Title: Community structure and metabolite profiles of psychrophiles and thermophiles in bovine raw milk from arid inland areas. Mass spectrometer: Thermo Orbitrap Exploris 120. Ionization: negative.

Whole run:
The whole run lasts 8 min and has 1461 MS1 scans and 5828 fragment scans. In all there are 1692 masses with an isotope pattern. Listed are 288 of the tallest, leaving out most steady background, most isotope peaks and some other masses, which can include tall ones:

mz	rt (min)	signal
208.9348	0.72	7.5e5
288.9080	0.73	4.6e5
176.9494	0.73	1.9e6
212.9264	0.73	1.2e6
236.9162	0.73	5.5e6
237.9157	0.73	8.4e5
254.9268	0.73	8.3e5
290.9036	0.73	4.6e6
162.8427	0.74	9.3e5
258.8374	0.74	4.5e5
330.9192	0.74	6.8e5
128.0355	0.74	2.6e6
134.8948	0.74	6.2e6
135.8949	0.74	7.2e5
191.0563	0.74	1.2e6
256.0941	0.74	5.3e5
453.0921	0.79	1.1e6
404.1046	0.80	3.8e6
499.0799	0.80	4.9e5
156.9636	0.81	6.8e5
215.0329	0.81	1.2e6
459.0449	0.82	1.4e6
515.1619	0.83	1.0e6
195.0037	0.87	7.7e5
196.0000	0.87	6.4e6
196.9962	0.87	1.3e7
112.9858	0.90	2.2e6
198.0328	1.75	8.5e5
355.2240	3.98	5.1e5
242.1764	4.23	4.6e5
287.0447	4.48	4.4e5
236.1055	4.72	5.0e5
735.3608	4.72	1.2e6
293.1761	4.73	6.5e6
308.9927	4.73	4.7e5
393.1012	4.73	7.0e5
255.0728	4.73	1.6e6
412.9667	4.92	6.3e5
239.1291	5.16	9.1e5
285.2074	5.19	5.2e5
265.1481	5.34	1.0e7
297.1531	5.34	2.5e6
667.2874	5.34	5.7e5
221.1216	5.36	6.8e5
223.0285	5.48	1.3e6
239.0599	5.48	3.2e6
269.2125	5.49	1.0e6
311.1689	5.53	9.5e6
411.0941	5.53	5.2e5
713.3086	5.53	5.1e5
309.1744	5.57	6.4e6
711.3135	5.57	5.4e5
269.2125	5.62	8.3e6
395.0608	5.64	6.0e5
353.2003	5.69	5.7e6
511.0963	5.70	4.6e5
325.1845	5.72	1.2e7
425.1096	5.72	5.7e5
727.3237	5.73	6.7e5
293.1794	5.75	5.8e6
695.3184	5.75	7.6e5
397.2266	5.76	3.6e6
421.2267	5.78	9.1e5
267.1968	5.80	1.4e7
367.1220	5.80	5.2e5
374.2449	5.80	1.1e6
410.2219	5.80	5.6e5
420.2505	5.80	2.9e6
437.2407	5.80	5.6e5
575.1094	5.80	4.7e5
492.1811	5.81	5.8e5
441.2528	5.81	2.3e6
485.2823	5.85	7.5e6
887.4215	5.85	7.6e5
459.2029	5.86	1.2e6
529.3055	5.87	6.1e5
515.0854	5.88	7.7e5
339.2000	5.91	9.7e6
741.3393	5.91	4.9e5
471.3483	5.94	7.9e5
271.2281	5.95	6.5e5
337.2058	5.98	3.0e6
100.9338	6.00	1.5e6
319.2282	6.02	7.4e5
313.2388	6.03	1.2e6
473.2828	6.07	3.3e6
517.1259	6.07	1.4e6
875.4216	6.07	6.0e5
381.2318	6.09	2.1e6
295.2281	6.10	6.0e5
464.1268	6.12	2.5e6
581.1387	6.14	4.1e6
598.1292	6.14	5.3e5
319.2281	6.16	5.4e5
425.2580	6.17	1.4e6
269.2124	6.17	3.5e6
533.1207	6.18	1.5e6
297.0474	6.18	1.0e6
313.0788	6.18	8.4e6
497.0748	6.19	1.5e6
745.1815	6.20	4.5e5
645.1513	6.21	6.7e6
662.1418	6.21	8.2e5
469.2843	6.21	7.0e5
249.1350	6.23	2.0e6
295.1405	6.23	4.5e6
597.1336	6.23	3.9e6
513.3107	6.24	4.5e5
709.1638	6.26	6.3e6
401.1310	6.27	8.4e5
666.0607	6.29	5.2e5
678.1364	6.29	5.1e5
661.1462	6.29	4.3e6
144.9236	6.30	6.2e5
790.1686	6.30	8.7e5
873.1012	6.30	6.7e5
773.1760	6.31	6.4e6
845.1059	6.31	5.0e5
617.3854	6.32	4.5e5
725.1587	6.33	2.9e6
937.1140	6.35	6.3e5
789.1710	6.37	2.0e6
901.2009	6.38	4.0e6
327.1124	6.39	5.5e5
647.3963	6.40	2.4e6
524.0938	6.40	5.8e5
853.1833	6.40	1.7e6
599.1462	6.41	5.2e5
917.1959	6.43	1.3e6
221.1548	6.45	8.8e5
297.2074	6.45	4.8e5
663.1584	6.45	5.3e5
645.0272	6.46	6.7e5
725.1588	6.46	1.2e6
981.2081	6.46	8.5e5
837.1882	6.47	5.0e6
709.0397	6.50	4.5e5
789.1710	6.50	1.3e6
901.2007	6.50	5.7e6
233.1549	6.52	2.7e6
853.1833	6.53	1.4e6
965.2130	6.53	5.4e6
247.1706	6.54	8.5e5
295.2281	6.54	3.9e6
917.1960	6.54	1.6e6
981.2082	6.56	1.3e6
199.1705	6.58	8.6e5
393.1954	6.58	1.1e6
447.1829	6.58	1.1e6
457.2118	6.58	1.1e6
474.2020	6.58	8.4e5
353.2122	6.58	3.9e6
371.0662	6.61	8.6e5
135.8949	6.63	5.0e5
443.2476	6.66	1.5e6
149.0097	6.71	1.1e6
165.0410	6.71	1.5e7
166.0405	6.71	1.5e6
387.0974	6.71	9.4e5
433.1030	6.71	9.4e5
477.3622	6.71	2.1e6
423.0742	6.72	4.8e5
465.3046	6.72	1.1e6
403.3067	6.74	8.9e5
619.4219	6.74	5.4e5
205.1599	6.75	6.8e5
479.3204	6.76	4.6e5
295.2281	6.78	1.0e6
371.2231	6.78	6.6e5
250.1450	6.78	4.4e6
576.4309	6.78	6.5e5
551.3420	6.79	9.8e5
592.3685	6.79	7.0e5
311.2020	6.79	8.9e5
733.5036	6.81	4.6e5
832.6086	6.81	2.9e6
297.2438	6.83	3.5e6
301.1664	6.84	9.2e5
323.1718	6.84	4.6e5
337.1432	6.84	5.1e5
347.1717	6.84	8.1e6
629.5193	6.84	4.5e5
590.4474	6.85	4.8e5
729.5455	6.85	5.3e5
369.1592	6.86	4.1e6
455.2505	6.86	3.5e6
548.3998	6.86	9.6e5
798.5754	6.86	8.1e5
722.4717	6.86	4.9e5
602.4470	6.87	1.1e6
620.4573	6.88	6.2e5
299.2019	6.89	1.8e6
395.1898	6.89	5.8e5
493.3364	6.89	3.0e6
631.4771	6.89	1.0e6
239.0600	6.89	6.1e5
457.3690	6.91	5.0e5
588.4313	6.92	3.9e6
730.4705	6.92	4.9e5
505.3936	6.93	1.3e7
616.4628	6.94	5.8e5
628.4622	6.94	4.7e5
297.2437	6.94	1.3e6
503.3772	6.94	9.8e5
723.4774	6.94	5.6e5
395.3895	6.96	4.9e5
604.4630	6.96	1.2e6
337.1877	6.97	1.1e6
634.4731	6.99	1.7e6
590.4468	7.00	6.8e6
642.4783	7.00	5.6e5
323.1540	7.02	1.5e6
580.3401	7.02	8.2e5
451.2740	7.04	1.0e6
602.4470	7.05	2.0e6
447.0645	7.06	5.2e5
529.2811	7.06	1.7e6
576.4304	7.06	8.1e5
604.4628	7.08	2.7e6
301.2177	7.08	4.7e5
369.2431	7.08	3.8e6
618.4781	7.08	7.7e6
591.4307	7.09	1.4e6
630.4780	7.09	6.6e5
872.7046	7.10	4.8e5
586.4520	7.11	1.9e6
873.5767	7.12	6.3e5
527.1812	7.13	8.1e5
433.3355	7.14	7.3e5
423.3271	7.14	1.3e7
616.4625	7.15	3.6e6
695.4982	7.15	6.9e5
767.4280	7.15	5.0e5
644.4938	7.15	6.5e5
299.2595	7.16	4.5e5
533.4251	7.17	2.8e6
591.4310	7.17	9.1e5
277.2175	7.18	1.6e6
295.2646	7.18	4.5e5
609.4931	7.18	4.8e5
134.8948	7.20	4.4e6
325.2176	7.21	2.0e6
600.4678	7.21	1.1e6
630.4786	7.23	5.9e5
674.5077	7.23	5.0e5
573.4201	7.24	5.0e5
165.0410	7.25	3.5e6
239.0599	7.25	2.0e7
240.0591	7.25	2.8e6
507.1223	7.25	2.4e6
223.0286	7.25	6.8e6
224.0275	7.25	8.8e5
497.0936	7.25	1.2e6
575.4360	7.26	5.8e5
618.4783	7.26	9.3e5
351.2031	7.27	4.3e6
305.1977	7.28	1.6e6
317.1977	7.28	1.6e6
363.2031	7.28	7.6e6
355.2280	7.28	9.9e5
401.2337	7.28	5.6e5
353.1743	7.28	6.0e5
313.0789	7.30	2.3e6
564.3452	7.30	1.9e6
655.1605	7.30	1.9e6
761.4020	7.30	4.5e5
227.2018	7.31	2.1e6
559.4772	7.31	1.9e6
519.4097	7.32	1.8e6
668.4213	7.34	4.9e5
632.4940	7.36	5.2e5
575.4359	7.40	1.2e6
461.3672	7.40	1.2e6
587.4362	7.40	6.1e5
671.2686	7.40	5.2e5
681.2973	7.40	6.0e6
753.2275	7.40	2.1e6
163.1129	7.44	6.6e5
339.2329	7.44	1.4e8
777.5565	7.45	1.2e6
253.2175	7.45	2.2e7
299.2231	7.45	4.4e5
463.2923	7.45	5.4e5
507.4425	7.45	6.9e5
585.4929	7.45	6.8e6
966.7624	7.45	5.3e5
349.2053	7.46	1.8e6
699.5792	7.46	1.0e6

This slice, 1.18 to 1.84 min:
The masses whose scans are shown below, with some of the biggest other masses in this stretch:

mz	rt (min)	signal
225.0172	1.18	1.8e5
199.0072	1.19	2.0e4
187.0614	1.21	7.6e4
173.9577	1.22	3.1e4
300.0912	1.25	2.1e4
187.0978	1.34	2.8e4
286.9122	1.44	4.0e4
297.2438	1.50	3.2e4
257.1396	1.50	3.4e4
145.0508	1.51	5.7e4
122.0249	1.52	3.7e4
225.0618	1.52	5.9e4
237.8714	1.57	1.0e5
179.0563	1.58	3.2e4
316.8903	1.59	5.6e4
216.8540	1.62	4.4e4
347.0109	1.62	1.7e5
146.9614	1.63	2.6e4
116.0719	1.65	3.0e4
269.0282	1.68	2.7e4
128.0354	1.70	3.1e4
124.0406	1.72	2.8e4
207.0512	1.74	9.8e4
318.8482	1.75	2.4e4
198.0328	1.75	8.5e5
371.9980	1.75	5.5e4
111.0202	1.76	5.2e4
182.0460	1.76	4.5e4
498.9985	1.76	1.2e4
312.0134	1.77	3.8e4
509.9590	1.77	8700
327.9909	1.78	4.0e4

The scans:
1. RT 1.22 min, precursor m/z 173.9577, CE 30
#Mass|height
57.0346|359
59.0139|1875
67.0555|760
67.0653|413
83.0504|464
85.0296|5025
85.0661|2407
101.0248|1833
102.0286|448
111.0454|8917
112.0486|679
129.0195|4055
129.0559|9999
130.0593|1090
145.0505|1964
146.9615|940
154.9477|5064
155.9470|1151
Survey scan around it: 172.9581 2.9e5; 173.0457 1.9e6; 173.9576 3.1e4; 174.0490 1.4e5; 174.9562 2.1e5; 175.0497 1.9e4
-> No formula scored well. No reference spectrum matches. The spectrum may be mixed.

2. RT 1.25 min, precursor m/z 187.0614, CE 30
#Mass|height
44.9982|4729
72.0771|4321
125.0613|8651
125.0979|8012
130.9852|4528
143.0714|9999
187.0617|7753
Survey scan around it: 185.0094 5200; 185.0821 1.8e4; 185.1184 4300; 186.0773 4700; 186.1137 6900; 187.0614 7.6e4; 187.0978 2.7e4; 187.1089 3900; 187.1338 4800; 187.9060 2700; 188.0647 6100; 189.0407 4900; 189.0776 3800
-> Likely formula C8H12O5 ([M-H]-, ion C8H11O5-). Confidence 0.94.
Peaks:
- 44.9982 CHO2- loss of C7H10O3
- 125.0613 C7H9O2- loss of CH2O3
- 143.0714 C7H11O3- loss of CO2
- 187.0617 precursor

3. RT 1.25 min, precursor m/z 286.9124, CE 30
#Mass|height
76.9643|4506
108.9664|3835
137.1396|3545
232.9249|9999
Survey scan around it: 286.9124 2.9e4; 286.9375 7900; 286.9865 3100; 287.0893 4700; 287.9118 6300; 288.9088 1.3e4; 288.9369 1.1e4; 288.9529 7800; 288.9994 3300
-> Likely inorganic or metal-containing ion. Confidence 0.65.

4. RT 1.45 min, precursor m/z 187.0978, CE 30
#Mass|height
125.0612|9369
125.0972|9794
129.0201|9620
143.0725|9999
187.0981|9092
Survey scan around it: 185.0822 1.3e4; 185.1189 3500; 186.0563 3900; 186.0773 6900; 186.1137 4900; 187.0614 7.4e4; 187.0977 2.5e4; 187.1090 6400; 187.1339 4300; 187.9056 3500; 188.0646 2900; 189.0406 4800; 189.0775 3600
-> Likely formula C9H16O4 ([M-H]-, ion C9H15O4-). Confidence 0.92.
Peaks:
- 125.0612 C7H9O2- loss of C2H6O2
- 125.0972 C8H13O- loss of CH2O3
- 129.0201 C5H5O4- loss of C4H10
- 143.0725 C7H11O3- loss of C2H4O
- 187.0981 precursor

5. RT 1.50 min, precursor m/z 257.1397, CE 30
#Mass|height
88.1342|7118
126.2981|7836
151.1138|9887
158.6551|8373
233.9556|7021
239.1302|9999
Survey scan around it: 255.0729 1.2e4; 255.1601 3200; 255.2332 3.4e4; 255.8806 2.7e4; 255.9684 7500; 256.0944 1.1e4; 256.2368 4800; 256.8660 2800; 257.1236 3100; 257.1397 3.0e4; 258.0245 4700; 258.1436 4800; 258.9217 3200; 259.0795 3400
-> The ion is C13H21O5-. Some main peaks are unassigned, so the spectrum may be mixed.

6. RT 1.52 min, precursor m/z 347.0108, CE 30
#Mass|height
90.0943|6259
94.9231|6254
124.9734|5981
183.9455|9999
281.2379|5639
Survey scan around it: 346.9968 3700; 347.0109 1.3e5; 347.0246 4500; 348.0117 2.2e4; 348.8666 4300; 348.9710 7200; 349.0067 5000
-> Likely inorganic or metal-containing ion. Confidence 0.65.

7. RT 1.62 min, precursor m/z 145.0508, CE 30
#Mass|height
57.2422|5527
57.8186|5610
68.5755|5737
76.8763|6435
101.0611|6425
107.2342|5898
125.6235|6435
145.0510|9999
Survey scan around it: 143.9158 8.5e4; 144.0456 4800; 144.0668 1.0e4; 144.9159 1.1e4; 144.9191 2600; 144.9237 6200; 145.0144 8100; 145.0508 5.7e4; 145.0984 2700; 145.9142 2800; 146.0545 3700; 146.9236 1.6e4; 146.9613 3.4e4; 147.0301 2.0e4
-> The ion is C6H9O4-. A better scan would help confirm this. Some main peaks are unassigned, so the spectrum may be mixed.

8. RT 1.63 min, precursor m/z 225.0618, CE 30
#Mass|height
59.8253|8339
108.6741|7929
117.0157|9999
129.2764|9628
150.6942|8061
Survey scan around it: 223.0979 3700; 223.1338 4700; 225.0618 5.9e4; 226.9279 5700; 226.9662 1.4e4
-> Ion formula probably C7H13O8-. This ion alone may not settle the call. Some main peaks are unassigned, so the spectrum may be mixed.

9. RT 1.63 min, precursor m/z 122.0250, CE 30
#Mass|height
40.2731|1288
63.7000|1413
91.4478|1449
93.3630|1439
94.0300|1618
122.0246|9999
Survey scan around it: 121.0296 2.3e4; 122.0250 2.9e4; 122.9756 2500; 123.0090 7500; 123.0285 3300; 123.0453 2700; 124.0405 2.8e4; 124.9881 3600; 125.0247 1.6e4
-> The ion is C6H4NO2-. A better scan would help confirm this.

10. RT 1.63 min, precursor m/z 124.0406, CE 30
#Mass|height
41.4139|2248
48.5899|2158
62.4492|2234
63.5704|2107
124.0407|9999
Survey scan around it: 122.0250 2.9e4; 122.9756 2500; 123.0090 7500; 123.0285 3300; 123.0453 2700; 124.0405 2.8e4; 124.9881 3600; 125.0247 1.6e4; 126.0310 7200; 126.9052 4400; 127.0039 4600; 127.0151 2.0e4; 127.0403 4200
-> The ion is C6H6NO2-. A better scan would help confirm this.

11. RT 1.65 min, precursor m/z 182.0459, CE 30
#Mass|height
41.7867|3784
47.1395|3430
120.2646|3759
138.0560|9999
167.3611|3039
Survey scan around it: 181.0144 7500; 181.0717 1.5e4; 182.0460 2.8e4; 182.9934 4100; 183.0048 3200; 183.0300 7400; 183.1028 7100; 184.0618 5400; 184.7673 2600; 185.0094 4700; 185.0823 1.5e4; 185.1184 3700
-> The ion is C8H8NO4-. A better scan would help confirm this. Some main peaks are unassigned, so the spectrum may be mixed.

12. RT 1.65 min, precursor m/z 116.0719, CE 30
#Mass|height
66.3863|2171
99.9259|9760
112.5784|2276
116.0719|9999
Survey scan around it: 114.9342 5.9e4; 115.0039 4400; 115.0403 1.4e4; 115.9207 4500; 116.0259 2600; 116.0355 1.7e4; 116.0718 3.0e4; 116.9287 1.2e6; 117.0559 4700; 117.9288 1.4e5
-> The ion is C5H10NO2-. A better scan would help confirm this. Some main peaks are unassigned, so the spectrum may be mixed.

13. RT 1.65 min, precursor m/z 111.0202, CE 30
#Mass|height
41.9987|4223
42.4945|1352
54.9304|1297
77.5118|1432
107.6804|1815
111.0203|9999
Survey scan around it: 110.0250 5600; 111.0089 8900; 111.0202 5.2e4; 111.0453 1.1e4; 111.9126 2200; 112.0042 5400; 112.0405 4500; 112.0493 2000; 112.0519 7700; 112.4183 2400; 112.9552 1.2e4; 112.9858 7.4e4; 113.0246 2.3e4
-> The ion is C4H3N2O2-. A better scan would help confirm this.

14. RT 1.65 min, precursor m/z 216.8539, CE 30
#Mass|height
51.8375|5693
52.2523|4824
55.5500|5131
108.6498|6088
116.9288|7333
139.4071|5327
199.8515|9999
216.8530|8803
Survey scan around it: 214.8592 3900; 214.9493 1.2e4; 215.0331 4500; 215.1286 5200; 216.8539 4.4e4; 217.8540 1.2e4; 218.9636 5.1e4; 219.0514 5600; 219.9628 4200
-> Likely inorganic or metal-containing ion. Confidence 0.80.

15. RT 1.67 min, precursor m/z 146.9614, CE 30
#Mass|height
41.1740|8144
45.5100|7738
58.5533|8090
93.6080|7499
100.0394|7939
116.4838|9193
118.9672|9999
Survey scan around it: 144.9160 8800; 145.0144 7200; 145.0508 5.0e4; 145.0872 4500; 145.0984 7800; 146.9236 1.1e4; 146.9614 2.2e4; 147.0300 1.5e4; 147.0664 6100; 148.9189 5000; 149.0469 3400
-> Likely inorganic or metal-containing ion. A better scan would help confirm this. Confidence 0.77. The spectrum may be mixed.

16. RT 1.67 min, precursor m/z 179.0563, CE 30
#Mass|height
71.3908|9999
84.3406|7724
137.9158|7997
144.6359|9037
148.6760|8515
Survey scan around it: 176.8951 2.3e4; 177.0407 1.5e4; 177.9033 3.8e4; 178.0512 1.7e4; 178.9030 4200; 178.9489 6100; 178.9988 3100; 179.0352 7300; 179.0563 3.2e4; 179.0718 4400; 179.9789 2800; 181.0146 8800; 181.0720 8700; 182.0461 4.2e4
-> Ion formula probably C6H11O6-. A better scan would help confirm this. Some main peaks are unassigned, so the spectrum may be mixed.

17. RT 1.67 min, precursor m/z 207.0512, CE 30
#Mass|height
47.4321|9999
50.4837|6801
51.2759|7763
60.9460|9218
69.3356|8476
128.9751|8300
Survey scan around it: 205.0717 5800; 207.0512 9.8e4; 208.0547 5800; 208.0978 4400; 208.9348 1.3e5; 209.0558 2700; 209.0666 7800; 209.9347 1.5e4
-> The ion is C7H11O7-. A better scan would help confirm this. Some main peaks are unassigned, so the spectrum may be mixed.

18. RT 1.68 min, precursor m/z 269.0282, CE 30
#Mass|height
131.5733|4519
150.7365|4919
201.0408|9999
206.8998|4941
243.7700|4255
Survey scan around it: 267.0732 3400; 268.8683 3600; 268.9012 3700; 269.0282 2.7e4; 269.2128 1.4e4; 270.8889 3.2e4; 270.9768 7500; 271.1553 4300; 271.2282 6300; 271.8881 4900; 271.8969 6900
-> Ion formula probably C9H10NaO8-. This ion alone may not settle the call. Some main peaks are unassigned, so the spectrum may be mixed.

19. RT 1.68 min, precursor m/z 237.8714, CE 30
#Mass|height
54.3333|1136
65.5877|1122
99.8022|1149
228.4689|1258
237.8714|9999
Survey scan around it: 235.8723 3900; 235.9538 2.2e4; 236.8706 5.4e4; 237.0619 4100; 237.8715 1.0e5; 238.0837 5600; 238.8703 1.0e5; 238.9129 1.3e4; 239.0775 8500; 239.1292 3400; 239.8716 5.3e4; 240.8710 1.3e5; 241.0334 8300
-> Likely inorganic or metal-containing ion. A better scan would help confirm this. Confidence 0.78.

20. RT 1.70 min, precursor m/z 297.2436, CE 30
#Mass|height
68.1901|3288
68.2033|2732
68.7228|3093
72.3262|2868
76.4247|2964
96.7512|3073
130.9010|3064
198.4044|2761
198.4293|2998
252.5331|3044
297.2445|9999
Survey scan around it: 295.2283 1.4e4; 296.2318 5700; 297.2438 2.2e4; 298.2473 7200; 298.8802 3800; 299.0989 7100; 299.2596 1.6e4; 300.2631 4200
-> Ion formula probably C18H33O3-. A better scan would help confirm this. Some main peaks are unassigned, so the spectrum may be mixed.

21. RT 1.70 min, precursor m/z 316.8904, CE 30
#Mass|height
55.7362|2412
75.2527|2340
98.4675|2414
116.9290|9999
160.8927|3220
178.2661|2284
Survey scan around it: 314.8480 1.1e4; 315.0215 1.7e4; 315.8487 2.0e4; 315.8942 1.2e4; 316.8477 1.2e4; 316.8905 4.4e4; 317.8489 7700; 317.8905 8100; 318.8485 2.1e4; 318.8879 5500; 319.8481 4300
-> Likely inorganic or metal-containing ion. A better scan would help confirm this. Confidence 0.78.

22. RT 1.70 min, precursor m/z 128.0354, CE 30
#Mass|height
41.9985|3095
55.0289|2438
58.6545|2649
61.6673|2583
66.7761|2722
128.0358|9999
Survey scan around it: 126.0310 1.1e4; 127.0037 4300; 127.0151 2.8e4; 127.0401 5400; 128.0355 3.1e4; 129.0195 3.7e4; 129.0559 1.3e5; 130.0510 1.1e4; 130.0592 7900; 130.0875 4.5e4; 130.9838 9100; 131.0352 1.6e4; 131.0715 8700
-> The ion is C5H6NO3-. A better scan would help confirm this.

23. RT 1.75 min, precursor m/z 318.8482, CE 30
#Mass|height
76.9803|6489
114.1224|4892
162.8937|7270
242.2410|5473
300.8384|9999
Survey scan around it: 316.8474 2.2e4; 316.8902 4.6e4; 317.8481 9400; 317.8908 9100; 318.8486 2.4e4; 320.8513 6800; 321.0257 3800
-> Likely inorganic or metal-containing ion. Confidence 0.65.

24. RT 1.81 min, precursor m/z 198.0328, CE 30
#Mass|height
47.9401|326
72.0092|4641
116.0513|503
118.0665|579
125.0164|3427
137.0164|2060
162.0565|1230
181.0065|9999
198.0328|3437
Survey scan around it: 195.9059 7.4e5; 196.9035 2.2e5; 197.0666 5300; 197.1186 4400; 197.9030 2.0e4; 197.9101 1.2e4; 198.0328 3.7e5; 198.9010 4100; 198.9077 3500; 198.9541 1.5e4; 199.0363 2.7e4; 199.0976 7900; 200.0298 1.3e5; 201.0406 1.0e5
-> The ion is C9H9ClNO2-. Confidence 1.00. Class: Carboxylic acids and derivatives.
Peaks:
- 72.0092 C2H2NO2- loss of C7H7Cl
- 116.0513 C8H6N- loss of CH3ClO2
- 118.0665 C8H8N- loss of CHClO2
- 125.0164 C7H6Cl- loss of C2H3NO2
- 137.0164 C8H6Cl- loss of CH3NO2
- 162.0565 C9H8NO2- loss of HCl
- 181.0065 C9H6ClO2- loss of NH3
- 198.0328 precursor

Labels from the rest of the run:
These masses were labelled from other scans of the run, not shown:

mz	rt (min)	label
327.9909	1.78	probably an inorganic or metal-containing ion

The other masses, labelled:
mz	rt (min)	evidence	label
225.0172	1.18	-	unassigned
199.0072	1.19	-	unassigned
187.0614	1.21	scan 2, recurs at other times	probably C8H12O5 [M-H]- (perhaps background, or a peak's tail)
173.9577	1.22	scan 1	unassigned
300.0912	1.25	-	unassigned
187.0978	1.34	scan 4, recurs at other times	probably C9H16O4 [M-H]- (perhaps background, or a peak's tail)
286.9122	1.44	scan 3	probably an inorganic or metal-containing ion
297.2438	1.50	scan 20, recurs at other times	tentatively C18H33O3- (the spectrum may be mixed) (perhaps background, or a peak's tail)
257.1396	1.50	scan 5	probably C13H21O5- (the spectrum may be mixed)
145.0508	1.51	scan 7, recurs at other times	probably C6H9O4- (the spectrum may be mixed) (perhaps background, or a peak's tail)
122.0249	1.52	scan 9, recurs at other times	probably C6H4NO2- (perhaps background, or a peak's tail)
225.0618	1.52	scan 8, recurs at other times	tentatively C7H13O8- (the spectrum may be mixed) (perhaps background, or a peak's tail)
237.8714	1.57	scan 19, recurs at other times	probably an inorganic or metal-containing ion (perhaps background, or a peak's tail)
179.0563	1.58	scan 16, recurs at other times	tentatively C6H11O6- (the spectrum may be mixed) (perhaps background, or a peak's tail)
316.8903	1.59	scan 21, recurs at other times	probably an inorganic or metal-containing ion (perhaps background, or a peak's tail)
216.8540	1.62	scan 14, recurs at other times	probably an inorganic or metal-containing ion (perhaps background, or a peak's tail)
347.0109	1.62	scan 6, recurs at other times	probably an inorganic or metal-containing ion (perhaps background, or a peak's tail)
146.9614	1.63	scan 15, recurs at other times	probably an inorganic or metal-containing ion (perhaps background, or a peak's tail)
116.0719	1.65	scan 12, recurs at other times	probably C5H10NO2- (the spectrum may be mixed) (perhaps background, or a peak's tail)
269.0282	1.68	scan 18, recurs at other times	tentatively C9H10NaO8- (the spectrum may be mixed) (perhaps background, or a peak's tail)
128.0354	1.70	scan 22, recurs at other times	probably C5H6NO3- (perhaps background, or a peak's tail)
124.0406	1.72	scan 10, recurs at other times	probably C6H6NO2- (perhaps background, or a peak's tail)
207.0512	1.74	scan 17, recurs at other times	probably C7H11O7- (the spectrum may be mixed) (perhaps background, or a peak's tail)
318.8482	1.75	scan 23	probably an inorganic or metal-containing ion
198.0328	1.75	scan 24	C9H9ClNO2-
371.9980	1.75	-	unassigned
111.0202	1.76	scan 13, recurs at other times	probably C4H3N2O2- (perhaps background, or a peak's tail)
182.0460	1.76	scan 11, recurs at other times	probably C8H8NO4- (the spectrum may be mixed) (perhaps background, or a peak's tail)
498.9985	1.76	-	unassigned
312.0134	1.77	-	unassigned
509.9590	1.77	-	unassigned